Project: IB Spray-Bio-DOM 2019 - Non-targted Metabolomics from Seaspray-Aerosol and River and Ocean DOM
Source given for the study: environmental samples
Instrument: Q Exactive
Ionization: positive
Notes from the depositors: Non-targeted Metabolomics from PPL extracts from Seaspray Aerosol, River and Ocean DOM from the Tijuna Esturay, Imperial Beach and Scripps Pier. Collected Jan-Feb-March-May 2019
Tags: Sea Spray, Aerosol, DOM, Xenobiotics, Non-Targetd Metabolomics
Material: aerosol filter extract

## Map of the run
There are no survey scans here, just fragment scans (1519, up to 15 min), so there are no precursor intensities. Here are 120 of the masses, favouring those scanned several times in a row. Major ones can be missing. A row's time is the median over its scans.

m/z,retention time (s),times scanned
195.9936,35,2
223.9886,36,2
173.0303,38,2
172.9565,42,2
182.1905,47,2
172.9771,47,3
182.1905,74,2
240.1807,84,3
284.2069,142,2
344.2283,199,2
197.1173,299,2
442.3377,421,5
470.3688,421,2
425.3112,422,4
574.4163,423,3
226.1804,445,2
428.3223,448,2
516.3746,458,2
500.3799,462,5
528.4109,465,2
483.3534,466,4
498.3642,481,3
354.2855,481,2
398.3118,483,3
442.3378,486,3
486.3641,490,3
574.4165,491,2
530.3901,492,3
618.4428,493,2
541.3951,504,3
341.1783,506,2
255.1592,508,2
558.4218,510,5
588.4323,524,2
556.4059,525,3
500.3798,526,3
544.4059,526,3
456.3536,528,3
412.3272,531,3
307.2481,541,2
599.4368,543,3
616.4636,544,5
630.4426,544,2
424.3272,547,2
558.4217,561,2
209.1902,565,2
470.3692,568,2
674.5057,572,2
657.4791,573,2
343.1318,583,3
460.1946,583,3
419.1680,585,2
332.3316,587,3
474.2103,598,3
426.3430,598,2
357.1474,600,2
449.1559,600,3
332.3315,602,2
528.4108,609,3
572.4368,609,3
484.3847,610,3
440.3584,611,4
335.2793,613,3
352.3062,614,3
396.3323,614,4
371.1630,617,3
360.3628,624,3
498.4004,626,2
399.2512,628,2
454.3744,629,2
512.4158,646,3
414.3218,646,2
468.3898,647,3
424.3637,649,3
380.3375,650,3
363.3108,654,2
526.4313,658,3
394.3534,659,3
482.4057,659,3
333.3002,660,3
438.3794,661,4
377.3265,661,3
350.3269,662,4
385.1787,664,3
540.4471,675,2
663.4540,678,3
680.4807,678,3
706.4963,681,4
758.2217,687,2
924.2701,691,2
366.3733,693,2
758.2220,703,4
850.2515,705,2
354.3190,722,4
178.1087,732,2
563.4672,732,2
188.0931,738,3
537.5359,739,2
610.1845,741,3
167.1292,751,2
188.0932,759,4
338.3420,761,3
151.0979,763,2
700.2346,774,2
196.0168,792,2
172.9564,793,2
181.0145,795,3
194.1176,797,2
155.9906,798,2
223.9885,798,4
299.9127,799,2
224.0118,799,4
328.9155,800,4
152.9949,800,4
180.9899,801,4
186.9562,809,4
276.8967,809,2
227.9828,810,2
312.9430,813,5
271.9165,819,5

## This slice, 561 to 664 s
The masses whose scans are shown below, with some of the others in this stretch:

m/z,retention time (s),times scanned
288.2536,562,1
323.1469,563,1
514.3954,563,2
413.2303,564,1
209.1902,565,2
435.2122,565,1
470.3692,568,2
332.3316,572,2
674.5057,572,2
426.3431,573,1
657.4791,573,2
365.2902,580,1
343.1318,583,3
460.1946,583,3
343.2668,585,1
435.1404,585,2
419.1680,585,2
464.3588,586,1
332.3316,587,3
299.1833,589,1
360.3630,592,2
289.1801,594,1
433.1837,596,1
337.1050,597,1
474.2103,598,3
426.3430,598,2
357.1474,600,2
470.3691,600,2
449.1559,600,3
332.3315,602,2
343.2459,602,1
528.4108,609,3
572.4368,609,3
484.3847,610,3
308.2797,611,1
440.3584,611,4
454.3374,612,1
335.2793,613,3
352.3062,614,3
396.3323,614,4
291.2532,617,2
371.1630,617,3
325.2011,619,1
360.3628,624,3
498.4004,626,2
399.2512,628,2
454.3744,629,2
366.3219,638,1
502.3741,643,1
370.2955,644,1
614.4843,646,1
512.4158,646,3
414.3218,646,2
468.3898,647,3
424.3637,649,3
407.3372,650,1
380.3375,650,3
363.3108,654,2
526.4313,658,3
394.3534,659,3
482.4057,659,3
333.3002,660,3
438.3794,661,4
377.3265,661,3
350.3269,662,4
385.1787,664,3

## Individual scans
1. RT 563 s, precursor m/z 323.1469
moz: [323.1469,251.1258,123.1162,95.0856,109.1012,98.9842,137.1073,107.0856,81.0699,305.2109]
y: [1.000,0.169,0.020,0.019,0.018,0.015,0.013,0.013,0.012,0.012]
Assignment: Tentative composition C15H24NaO6+. Estimated probability 0.78.
Fragment ions:
- 323.1469 C15H24NaO6+ precursor
- 251.1258 C12H20NaO4+
- 123.1162 C9H15+
- 109.1012 C8H13+
- 107.0856 C8H11+
- 95.0856 C7H11+
- 81.0699 C6H9+

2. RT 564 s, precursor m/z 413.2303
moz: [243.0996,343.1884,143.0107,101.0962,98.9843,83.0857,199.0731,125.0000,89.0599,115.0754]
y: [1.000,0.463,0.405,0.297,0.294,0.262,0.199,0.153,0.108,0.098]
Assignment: Ion C18H38O8P+, likely [M+H]+ of C18H37O8P; structure open. Estimated probability 0.86. Class: Organic phosphoric acids and derivatives.
Fragment ions:
- 343.1884 C14H32O7P+
- 243.0996 C8H20O6P+
- 199.0731 C6H16O5P+
- 143.0107 C2H8O5P+
- 125.0000 C2H6O4P+
- 115.0754 C6H11O2+
- 101.0962 C6H13O+
- 98.9843 H4O4P+
- 89.0599 C4H9O2+
- 83.0857 C6H11+
Chance of each structure for C18H37O8P [M+H]+:
- bis(2-butoxyethyl) 2-(4-oxobutoxy)ethyl phosphate, CCCCOCCOP(=O)(OCCOCCCC)OCCOCCCC=O: 7%
- CCCCOCCOP(=O)(OCCOCCCC)OCCOCCC(C)=O (in silico): 7%
- none of these: 86%

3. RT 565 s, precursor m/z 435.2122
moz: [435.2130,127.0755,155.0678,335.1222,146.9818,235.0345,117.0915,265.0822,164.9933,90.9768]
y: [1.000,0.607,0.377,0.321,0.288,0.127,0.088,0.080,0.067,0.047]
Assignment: Elutes with scan 2, and the two masses fit one molecule, C18H37O8P, as [M+H]+ there and [M+Na]+ here. The ion is then C18H37NaO8P+.
Fragment ions:
- 435.2130 C18H37NaO8P+ precursor
- 265.0822 C8H19NaO6P+
- 235.0345 C6H13NaO6P+
- 164.9933 C2H7NaO5P+
- 155.0678 C6H12NaO3+
- 146.9818 C2H5NaO4P+
- 127.0755 C7H11O2+
- 117.0915 C6H13O2+
Chance of each structure for C18H37O8P [M+Na]+:
- bis(2-butoxyethyl) 2-(4-oxobutoxy)ethyl phosphate, CCCCOCCOP(=O)(OCCOCCCC)OCCOCCCC=O: 42%
- none of these: 58%

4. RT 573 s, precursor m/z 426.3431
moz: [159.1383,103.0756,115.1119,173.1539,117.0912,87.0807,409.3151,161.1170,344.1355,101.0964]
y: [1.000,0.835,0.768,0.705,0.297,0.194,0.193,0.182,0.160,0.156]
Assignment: Ion C21H48NO7+, likely [M+NH4]+ of C21H44O7; structure open. Estimated probability 0.76. Class: Organooxygen compounds.
Fragment ions:
- 173.1539 C10H21O2+
- 161.1170 C8H17O3+
- 159.1383 C9H19O2+
- 117.0912 C6H13O2+
- 115.1119 C7H15O+
- 103.0756 C5H11O2+
- 101.0964 C6H13O+
- 87.0807 C5H11O+

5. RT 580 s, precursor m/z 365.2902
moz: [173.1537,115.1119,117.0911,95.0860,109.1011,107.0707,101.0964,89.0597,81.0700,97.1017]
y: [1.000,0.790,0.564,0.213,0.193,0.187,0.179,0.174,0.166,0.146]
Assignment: Ion C19H41O6+, likely [M+H]+ of C19H40O6; structure open. Estimated probability 0.85.
Fragment ions:
- 173.1537 C10H21O2+
- 117.0911 C6H13O2+
- 115.1119 C7H15O+
- 109.1011 C8H13+
- 107.0707 C4H11O3+
- 101.0964 C6H13O+
- 97.1017 C7H13+
- 95.0860 C7H11+
- 89.0597 C4H9O2+
- 81.0700 C6H9+

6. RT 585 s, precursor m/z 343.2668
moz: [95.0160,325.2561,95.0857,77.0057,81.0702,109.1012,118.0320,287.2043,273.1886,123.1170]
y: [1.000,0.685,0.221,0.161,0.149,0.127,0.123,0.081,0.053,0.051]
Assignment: Ion C20H39O2S+, likely [M+H]+ of C20H38O2S; structure open. Estimated probability 0.76.
Fragment ions:
- 325.2561 C20H37OS+
- 287.2043 C16H31O2S+
- 273.1886 C15H29O2S+
- 123.1170 C9H15+
- 109.1012 C8H13+
- 95.0857 C7H11+
- 95.0160 C2H7O2S+
- 81.0702 C6H9+
- 77.0057 C2H5OS+
Chance of each structure for C20H38O2S [M+H]+:
- CCCCCC=CCC=CCCCCCCCCS(=O)CCO (in silico): 18%
- none of these: 82%

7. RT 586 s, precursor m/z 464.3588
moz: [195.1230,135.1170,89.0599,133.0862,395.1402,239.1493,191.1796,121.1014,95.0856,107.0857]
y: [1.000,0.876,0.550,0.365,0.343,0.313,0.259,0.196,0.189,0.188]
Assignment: Tentative composition C24H50NO7+. A better scan would help confirm this. Estimated probability 0.85.
Fragment ions:
- 239.1493 C10H23O6+
- 195.1230 C8H19O5+
- 191.1796 C14H23+
- 135.1170 C10H15+
- 121.1014 C9H13+
- 107.0857 C8H11+
- 95.0856 C7H11+

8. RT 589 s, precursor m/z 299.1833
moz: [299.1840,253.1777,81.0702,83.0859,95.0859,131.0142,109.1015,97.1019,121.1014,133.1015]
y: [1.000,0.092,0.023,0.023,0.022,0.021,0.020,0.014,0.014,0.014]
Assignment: Tentative composition C14H28NaO5+. A better scan would help confirm this. Estimated probability 0.79.
Fragment ions:
- 299.1840 C14H28NaO5+ precursor
- 253.1777 C13H26NaO3+
- 133.1015 C10H13+
- 121.1014 C9H13+
- 109.1015 C8H13+
- 97.1019 C7H13+
- 95.0859 C7H11+
- 83.0859 C6H11+
- 81.0702 C6H9+

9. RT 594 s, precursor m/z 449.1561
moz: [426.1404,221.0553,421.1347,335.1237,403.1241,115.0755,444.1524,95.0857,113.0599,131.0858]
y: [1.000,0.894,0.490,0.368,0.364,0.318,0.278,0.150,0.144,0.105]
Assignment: Fragments with one fitting formula: 131.0858 C10H11+, 115.0755 C6H11O2+, 113.0599 C6H9O2+, 95.0857 C7H11+. No confident formula. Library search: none.

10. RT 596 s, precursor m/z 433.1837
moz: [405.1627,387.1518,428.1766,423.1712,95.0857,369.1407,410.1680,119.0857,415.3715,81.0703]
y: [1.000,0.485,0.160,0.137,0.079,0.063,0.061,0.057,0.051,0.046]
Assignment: Tentative composition C21H30NaO8+. Another ion of the same compound would help confirm this. Much of the strong signal is not assigned to this ion.

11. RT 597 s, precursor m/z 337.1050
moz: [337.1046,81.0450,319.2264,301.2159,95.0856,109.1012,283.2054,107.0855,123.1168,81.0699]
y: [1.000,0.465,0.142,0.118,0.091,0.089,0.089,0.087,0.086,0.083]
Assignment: Tentative composition C18H18NaO5+. This spectrum alone may not be enough to confirm it.

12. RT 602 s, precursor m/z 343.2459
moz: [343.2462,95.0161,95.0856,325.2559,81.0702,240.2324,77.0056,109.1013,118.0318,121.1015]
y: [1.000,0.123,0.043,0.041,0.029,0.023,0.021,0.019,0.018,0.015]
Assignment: Ion formula C17H36NaO5+; adduct and structure open. Another ion of the same compound would help confirm this.

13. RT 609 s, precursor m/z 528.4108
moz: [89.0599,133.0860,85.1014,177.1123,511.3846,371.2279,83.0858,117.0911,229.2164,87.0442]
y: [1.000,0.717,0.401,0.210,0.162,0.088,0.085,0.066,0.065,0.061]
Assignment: Tentatively CCCCCCCCCCOCCOCCOCCOCCOCCOCCOCCOCCO or a related isomer (C26H54O9, [M+NH4]+). Estimated probability 0.69. Class: Organooxygen compounds.
Fragment ions:
- 511.3846 C26H55O9+
- 371.2279 C16H35O9+
- 229.2164 C14H29O2+
- 177.1123 C8H17O4+
- 133.0860 C6H13O3+
- 117.0911 C6H13O2+
- 89.0599 C4H9O2+
- 87.0442 C4H7O2+
- 85.1014 C6H13+
- 83.0858 C6H11+

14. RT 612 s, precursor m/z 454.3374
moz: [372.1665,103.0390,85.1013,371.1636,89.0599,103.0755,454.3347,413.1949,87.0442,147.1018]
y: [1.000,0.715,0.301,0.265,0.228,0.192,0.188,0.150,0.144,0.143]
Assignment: Ion formula C22H48NO8+; adduct and structure open. Estimated probability 0.99.
Fragment ions:
- 454.3347 C22H48NO8+ precursor
- 147.1018 C7H15O3+
- 103.0755 C5H11O2+
- 103.0390 C4H7O3+
- 89.0599 C4H9O2+
- 87.0442 C4H7O2+
- 85.1013 C6H13+

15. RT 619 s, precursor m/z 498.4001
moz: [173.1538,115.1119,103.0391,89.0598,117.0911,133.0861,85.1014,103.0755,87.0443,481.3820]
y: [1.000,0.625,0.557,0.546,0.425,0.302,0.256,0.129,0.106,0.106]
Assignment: Ion C25H56NO8+, likely [M+NH4]+ of C25H52O8; structure open. Estimated probability 0.87. Class: Organooxygen compounds.
Fragment ions:
- 173.1538 C10H21O2+
- 133.0861 C6H13O3+
- 117.0911 C6H13O2+
- 115.1119 C7H15O+
- 103.0755 C5H11O2+
- 103.0391 C4H7O3+
- 89.0598 C4H9O2+
- 87.0443 C4H7O2+
- 85.1014 C6H13+

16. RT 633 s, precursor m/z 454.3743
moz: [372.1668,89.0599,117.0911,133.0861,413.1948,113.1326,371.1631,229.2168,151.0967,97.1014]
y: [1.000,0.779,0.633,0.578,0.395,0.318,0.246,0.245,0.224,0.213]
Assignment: Ion C23H52NO7+, likely [M+NH4]+ of C23H48O7; structure open. Estimated probability 0.98.
Fragment ions:
- 229.2168 C14H29O2+
- 151.0967 C6H15O4+
- 133.0861 C6H13O3+
- 117.0911 C6H13O2+
- 113.1326 C8H17+
- 97.1014 C7H13+
- 89.0599 C4H9O2+
Chance of each structure for C23H48O7 [M+NH4]+:
- CCCCCCCCOCC(C)OCC(C)OCC(C)OCCOCCOCCO (in silico): 10%
- none of these: 90%

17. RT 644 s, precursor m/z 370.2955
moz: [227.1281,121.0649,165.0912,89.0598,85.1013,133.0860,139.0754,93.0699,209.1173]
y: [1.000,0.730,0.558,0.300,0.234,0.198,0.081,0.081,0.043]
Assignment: Ion C21H40NO4+, likely [M+NH4]+ of C21H36O4; structure open. Estimated probability 0.99. Class: Phenol ethers.
Fragment ions:
- 227.1281 C12H19O4+
- 165.0912 C10H13O2+
- 139.0754 C8H11O2+
- 121.0649 C8H9O+
- 93.0699 C7H9+
- 85.1013 C6H13+
Chance of each structure for C21H36O4 [M+NH4]+:
- CCCCCCC(C)(C)c1ccc(OCCOCCOCCO)cc1: 29%
- none of these: 71%

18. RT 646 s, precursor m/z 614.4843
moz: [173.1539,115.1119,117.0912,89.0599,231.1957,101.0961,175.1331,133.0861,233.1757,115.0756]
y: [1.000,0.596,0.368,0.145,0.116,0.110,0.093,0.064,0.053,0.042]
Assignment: Ion C31H68NO10+, likely [M+NH4]+ of C31H64O10; structure open. Estimated probability 0.97. Class: Organooxygen compounds.
Fragment ions:
- 233.1757 C12H25O4+
- 231.1957 C13H27O3+
- 175.1331 C9H19O3+
- 173.1539 C10H21O2+
- 133.0861 C6H13O3+
- 117.0912 C6H13O2+
- 115.1119 C7H15O+
- 115.0756 C6H11O2+
- 101.0961 C6H13O+
- 89.0599 C4H9O2+
Chance of each structure for C31H64O10 [M+NH4]+:
- CCCCOCC(C)OCC(C)OCC(C)OCC(C)OCC(C)OCC(C)OCC(C)OCC(C)OCC(C)O: 43%
- CCCCOC(C)COC(C)COC(C)COC(C)COC(C)COC(C)COC(C)COC(C)COC(C)CO: 14%
- none of these: 43%

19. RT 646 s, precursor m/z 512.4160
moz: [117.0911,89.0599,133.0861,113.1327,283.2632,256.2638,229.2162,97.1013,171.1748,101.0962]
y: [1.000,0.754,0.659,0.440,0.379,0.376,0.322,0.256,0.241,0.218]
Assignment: Ion formula C26H58NO8+; adduct and structure open. Estimated probability 1.00. Class: Organooxygen compounds.
Fragment ions:
- 256.2638 C16H34NO+
- 229.2162 C14H29O2+
- 171.1748 C11H23O+
- 133.0861 C6H13O3+
- 117.0911 C6H13O2+
- 113.1327 C8H17+
- 101.0962 C6H13O+
- 97.1013 C7H13+
- 89.0599 C4H9O2+

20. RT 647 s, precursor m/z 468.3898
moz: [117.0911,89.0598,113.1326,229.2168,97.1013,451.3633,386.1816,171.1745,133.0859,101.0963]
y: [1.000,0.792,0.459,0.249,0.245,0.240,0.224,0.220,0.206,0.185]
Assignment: Ion C24H54NO7+, likely [M+NH4]+ of C24H50O7; structure open. Estimated probability 0.95. Class: Organooxygen compounds.
Fragment ions:
- 451.3633 C24H51O7+
- 229.2168 C14H29O2+
- 171.1745 C11H23O+
- 117.0911 C6H13O2+
- 113.1326 C8H17+
- 101.0963 C6H13O+
- 97.1013 C7H13+
Chance of each structure for C24H50O7 [M+NH4]+:
- CCCCCCCCOCC(C)OCC(C)OCC(C)OCC(C)OCCOCCO (in silico): 12%
- Hexaethylene glycol monododecyl ether, CCCCCCCCCCCCOCCOCCOCCOCCOCCOCCO: 4%
- none of these: 84%

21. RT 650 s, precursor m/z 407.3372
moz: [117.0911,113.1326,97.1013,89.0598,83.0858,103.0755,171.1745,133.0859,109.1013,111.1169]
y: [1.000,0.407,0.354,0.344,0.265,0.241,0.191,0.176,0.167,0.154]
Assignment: Ion C22H47O6+, likely [M+H]+ of C22H46O6; structure open. Estimated probability 0.96. Class: Organooxygen compounds.
Fragment ions:
- 171.1745 C11H23O+
- 117.0911 C6H13O2+
- 113.1326 C8H17+
- 111.1169 C8H15+
- 109.1013 C8H13+
- 103.0755 C5H11O2+
- 97.1013 C7H13+
- 83.0858 C6H11+

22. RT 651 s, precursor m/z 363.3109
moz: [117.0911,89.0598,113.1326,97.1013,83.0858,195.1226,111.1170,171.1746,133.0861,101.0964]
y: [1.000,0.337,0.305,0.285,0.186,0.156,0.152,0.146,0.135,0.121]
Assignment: Ion C20H43O5+, likely [M+H]+ of C20H42O5; structure open. Estimated probability 0.99. Class: Organooxygen compounds.
Fragment ions:
- 195.1226 C8H19O5+
- 171.1746 C11H23O+
- 117.0911 C6H13O2+
- 113.1326 C8H17+
- 111.1170 C8H15+
- 101.0964 C6H13O+
- 97.1013 C7H13+
- 83.0858 C6H11+
Chance of each structure for C20H42O5 [M+H]+:
- CCCCCCCCOCC(C)OCC(C)OCC(C)OCC(C)O: 19%
- 2-[2-[2-(2-octoxypropoxy)propoxy]propoxy]propan-1-ol, CCCCCCCCOC(C)COC(C)COC(C)COC(C)CO: 7%
- CCCCC(CC)COCC(C)OCC(C)OCC(C)OCC(C)O: 6%
- none of these: 68%

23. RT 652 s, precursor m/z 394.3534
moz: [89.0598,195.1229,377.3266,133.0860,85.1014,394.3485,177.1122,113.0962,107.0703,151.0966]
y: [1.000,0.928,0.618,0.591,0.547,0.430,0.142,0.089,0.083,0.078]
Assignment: Ion C21H48NO5+, likely [M+NH4]+ of C21H44O5; structure open. Estimated probability 0.99. Class: Organooxygen compounds.
Fragment ions:
- 394.3485 C21H48NO5+ precursor
- 377.3266 C21H45O5+
- 195.1229 C8H19O5+
- 151.0966 C6H15O4+
- 113.0962 C7H13O+
- 107.0703 C4H11O3+
- 85.1014 C6H13+
Chance of each structure for C21H44O5 [M+NH4]+:
- 2-[2-[2-(2-tridecoxyethoxy)ethoxy]ethoxy]ethanol, CCCCCCCCCCCCCOCCOCCOCCOCCO: 39%
- 2-[2-[2-[2-(11-methyldodecoxy)ethoxy]ethoxy]ethoxy]ethanol, CC(C)CCCCCCCCCCOCCOCCOCCOCCO: 11%
- CCCCCCCCCC(C)CCOCCOCCOCCOCCO (in silico): 3%
- none of these: 47%

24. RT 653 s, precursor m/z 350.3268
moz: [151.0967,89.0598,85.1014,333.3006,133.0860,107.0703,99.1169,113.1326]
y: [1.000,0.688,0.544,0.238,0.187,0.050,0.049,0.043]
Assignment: Tentatively 2-[2-(2-tridecoxyethoxy)ethoxy]ethanol, CCCCCCCCCCCCCOCCOCCOCCO or a related isomer (C19H40O4, [M+NH4]+). Estimated probability 0.57. Class: Organooxygen compounds.
Fragment ions:
- 333.3006 C19H41O4+
- 151.0967 C6H15O4+
- 113.1326 C8H17+
- 107.0703 C4H11O3+
- 99.1169 C7H15+
- 85.1014 C6H13+

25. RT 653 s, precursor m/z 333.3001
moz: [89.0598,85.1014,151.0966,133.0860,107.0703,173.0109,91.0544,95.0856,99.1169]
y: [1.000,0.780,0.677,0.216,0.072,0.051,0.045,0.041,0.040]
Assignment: Comes out with scan 24, and together they fit one molecule, C19H40O4, as [M+NH4]+ there and [M+H]+ here. So this ion is probably C19H41O4+.
Fragment ions:
- 151.0966 C6H15O4+
- 107.0703 C4H11O3+
- 99.1169 C7H15+
- 95.0856 C7H11+
- 91.0544 C7H7+
- 85.1014 C6H13+

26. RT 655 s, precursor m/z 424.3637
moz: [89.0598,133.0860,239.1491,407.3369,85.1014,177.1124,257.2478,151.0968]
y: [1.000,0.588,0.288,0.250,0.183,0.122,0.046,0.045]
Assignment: Elutes with scan 21, and together they fit one molecule, C22H46O6, as [M+H]+ there and [M+NH4]+ here. [M+NH4]+ of C22H46O6; probably Laureth-5, CCCCCCCCCCCCOCCOCCOCCOCCOCCO or a near isomer. Estimated probability 0.82. Class: Organooxygen compounds.
Fragment ions:
- 407.3369 C22H47O6+
- 239.1491 C10H23O6+
- 151.0968 C6H15O4+
- 85.1014 C6H13+

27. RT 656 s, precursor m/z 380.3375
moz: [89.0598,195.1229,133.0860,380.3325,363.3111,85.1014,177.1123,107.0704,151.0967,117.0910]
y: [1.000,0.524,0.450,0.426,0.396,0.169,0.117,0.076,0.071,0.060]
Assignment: Appears at about the same time as scan 22, and together they fit one molecule, C20H42O5, as [M+H]+ there and [M+NH4]+ here. [M+NH4]+ of C20H42O5; probably 3,6,9,12-Tetraoxatetracosan-1-ol, CCCCCCCCCCCCOCCOCCOCCOCCO or a near isomer. Estimated probability 0.83. Class: Organooxygen compounds.
Fragment ions:
- 363.3111 C20H43O5+
- 195.1229 C8H19O5+
- 151.0967 C6H15O4+
- 117.0910 C6H13O2+
- 107.0704 C4H11O3+
- 85.1014 C6H13+

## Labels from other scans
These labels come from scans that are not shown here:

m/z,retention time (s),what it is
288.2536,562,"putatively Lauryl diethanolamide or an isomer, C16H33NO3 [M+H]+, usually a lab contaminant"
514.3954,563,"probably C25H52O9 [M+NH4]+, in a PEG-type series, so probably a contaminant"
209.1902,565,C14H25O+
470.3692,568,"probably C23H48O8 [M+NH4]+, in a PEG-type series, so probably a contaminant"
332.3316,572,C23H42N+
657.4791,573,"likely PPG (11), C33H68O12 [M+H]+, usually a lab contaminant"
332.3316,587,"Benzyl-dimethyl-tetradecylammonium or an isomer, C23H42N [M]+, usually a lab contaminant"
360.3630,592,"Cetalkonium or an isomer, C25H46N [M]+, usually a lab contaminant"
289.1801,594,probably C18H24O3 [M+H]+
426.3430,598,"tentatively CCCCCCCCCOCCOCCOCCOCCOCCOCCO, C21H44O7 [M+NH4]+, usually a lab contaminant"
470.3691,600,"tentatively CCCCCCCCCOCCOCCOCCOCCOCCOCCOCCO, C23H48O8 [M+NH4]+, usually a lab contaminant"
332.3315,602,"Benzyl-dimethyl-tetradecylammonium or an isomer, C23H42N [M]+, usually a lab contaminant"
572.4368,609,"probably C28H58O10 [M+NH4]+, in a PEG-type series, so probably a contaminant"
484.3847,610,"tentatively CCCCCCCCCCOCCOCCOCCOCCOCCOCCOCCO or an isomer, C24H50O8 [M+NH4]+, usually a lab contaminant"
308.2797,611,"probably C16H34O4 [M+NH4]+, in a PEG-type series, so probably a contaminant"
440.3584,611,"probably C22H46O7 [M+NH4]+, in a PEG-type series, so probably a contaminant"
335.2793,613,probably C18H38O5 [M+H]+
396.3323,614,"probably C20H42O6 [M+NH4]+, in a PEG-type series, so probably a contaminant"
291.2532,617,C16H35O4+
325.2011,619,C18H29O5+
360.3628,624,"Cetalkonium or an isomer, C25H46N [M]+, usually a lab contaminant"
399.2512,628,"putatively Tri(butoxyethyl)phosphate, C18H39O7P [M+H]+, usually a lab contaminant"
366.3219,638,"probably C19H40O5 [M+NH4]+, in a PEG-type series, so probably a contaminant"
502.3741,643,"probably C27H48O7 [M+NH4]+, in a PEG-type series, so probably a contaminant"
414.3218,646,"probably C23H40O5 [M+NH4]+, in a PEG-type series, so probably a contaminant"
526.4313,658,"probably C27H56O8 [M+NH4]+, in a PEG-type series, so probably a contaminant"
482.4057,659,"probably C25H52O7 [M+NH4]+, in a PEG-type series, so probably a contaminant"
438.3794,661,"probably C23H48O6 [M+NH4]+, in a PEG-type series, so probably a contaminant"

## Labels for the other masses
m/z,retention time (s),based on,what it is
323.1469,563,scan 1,tentatively C15H24NaO6+
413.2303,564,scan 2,probably C18H37O8P [M+H]+
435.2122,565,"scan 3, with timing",probably [M+Na]+ of the molecule that gives 413.2303 (C18H37O8P)
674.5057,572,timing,"probably [M+NH4]+ of the molecule that gives 657.4791 (likely PPG (11)), usually a lab contaminant"
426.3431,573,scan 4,"probably C21H44O7 [M+NH4]+, in a PEG-type series, so probably a contaminant"
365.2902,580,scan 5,probably C19H40O6 [M+H]+
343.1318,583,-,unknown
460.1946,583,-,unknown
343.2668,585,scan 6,probably C20H38O2S [M+H]+
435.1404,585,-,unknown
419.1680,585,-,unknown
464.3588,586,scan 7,tentatively C24H50NO7+
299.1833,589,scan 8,tentatively C14H28NaO5+
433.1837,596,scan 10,tentatively C21H30NaO8+ (the spectrum may be mixed)
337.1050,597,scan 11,tentatively C18H18NaO5+
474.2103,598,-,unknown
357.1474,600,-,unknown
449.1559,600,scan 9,unknown
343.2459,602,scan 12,probably C17H36NaO5+
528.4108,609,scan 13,"tentatively CCCCCCCCCCOCCOCCOCCOCCOCCOCCOCCOCCO or an isomer, C26H54O9 [M+NH4]+, usually a lab contaminant"
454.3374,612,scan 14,C22H48NO8+
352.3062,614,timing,probably [M+NH4]+ of the molecule that gives 335.2793 (C18H38O5)
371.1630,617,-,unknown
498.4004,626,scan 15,"probably C25H52O8 [M+NH4]+, in a PEG-type series, so probably a contaminant"
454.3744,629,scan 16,"probably C23H48O7 [M+NH4]+, in a PEG-type series, so probably a contaminant"
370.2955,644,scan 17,"probably C21H36O4 [M+NH4]+, in a PEG-type series, so probably a contaminant"
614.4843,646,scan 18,"probably C31H64O10 [M+NH4]+, in a PEG-type series, so probably a contaminant"
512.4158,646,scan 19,"C26H58NO8+, in a PEG-type series, so probably a contaminant"
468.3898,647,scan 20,"probably C24H50O7 [M+NH4]+, in a PEG-type series, so probably a contaminant"
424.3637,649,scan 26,"likely Laureth-5 or an isomer, C22H46O6 [M+NH4]+, usually a lab contaminant"
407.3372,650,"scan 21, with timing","probably [M+H]+ of the molecule that gives 424.3637 (likely Laureth-5 or an isomer), usually a lab contaminant"
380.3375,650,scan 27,"likely 3,6,9,12-Tetraoxatetracosan-1-ol or an isomer, C20H42O5 [M+NH4]+, usually a lab contaminant"
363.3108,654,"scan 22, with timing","probably [M+H]+ of the molecule that gives 380.3375 (likely 3,6,9,12-Tetraoxatetracosan-1-ol or an isomer), usually a lab contaminant"
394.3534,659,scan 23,"probably C21H44O5 [M+NH4]+, in a PEG-type series, so probably a contaminant"
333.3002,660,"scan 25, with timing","probably [M+H]+ of the molecule that gives 350.3269 (tentatively 2-[2-(2-tridecoxyethoxy)ethoxy]ethanol or an isomer), usually a lab contaminant"
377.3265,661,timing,"probably [M+H]+ of the molecule that gives 394.3534 (C21H44O5), in a PEG-type series, so probably a contaminant"
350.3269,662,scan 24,"tentatively 2-[2-(2-tridecoxyethoxy)ethoxy]ethanol or an isomer, C19H40O4 [M+NH4]+, usually a lab contaminant"
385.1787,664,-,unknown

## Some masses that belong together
- At 564 s, 2 masses probably come from one molecule, C18H37O8P: 413.2303 [M+H]+ and 435.2122 [M+Na]+.
- At 573 s, 2 masses probably come from one molecule, likely PPG (11) (C33H68O12), usually a lab contaminant: 657.4791 [M+H]+ and 674.5057 [M+NH4]+.
- At 613 s, 2 masses probably come from one molecule, C18H38O5: 335.2793 [M+H]+ and 352.3062 [M+NH4]+.
- At 649 s, 2 masses probably come from one molecule, likely Laureth-5 or an isomer (C22H46O6), usually a lab contaminant: 424.3637 [M+NH4]+ and 407.3372 [M+H]+.
- At 650 s, 2 masses probably come from one molecule, likely 3,6,9,12-Tetraoxatetracosan-1-ol or an isomer (C20H42O5), usually a lab contaminant: 380.3375 [M+NH4]+ and 363.3108 [M+H]+.
- At 659 s, 2 masses probably come from one molecule, C21H44O5, in a PEG-type series, so probably a contaminant: 394.3534 [M+NH4]+ and 377.3265 [M+H]+.
- At 662 s, 2 masses probably come from one molecule, tentatively 2-[2-(2-tridecoxyethoxy)ethoxy]ethanol or an isomer (C19H40O4), usually a lab contaminant: 350.3269 [M+NH4]+ and 333.3002 [M+H]+.